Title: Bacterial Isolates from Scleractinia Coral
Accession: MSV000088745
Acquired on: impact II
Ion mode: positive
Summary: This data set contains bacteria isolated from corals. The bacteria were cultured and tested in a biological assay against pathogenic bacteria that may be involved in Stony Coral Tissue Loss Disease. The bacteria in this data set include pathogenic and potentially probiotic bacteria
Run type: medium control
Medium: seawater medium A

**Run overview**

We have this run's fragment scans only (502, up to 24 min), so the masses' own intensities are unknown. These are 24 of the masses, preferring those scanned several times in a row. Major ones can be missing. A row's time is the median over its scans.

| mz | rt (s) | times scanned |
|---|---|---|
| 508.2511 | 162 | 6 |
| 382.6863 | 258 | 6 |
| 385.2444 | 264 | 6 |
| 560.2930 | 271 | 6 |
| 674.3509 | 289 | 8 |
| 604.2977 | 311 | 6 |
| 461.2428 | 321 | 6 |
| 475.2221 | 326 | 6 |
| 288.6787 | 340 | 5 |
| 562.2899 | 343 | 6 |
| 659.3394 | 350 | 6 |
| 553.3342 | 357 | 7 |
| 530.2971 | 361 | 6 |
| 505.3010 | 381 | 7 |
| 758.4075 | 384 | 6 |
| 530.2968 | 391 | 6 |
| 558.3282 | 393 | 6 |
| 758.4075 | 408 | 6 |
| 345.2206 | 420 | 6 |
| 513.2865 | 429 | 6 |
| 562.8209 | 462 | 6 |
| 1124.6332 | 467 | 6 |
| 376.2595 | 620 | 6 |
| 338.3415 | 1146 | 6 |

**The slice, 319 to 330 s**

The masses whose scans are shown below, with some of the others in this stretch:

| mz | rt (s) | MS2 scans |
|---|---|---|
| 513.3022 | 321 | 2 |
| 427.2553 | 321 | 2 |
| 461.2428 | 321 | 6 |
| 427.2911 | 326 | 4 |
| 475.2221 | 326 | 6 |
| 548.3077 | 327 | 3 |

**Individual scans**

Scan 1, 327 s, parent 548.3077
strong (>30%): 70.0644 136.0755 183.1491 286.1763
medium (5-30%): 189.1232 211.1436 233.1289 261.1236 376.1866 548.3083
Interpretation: Ion C27H42N5O7+, likely [M+H]+ of C27H41N5O7; structure open. (p = 0.99). Class: Polypeptides.
Annotated peaks:
  70.0644: C4H8N+
  136.0755: C8H10NO+
  183.1491: C10H19N2O+
  189.1232: C8H17N2O3+
  211.1436: C11H19N2O2+
  233.1289: C13H17N2O2+
  261.1236: C14H17N2O3+
  286.1763: C13H24N3O4+
  376.1866: C19H26N3O5+
  548.3083: precursor

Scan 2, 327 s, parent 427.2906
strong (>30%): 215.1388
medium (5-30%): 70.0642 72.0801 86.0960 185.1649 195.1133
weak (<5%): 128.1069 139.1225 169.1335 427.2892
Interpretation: Ion C21H39N4O5+, likely [M+H]+ of C21H38N4O5; structure open. (p = 0.99). Class: Polypeptides.
Annotated peaks:
  70.0642: C4H8N+
  72.0801: C4H10N+
  86.0960: C5H12N+
  139.1225: C8H15N2+
  185.1649: C10H21N2O+
  195.1133: C10H15N2O2+
  215.1388: C10H19N2O3+
  427.2892: precursor
Possible structures for C21H38N4O5 [M+H]+ (probability):
  CC(C)CC(NC(=O)C(N)C(C)C)C(=O)N1CCCC1C(=O)NC(C(=O)O)C(C)C (15%)
  CCC(C)C(NC(=O)C(N)C(C)C)C(=O)N1CCCC1C(=O)NC(C(=O)O)C(C)C (in silico) (7%)
  something else (78%)

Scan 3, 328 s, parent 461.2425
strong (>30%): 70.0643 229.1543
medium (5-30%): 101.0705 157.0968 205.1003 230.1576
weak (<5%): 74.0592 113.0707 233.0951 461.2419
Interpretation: The ion is C20H37N4O6S+. (p = 1.00). Class: Carboxylic acids and derivatives.
Annotated peaks:
  70.0643: C4H8N+
  101.0705: C4H9N2O+
  157.0968: C7H13N2O2+
  229.1543: C11H21N2O3+
  461.2419: precursor

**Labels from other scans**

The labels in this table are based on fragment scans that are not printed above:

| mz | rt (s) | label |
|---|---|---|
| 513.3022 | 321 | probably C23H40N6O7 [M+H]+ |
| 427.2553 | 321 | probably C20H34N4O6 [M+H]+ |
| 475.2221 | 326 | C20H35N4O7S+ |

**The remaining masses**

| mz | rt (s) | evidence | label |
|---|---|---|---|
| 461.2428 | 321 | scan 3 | C20H37N4O6S+ |
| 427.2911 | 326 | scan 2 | probably C21H38N4O5 [M+H]+ |
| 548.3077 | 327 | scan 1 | probably C27H41N5O7 [M+H]+ |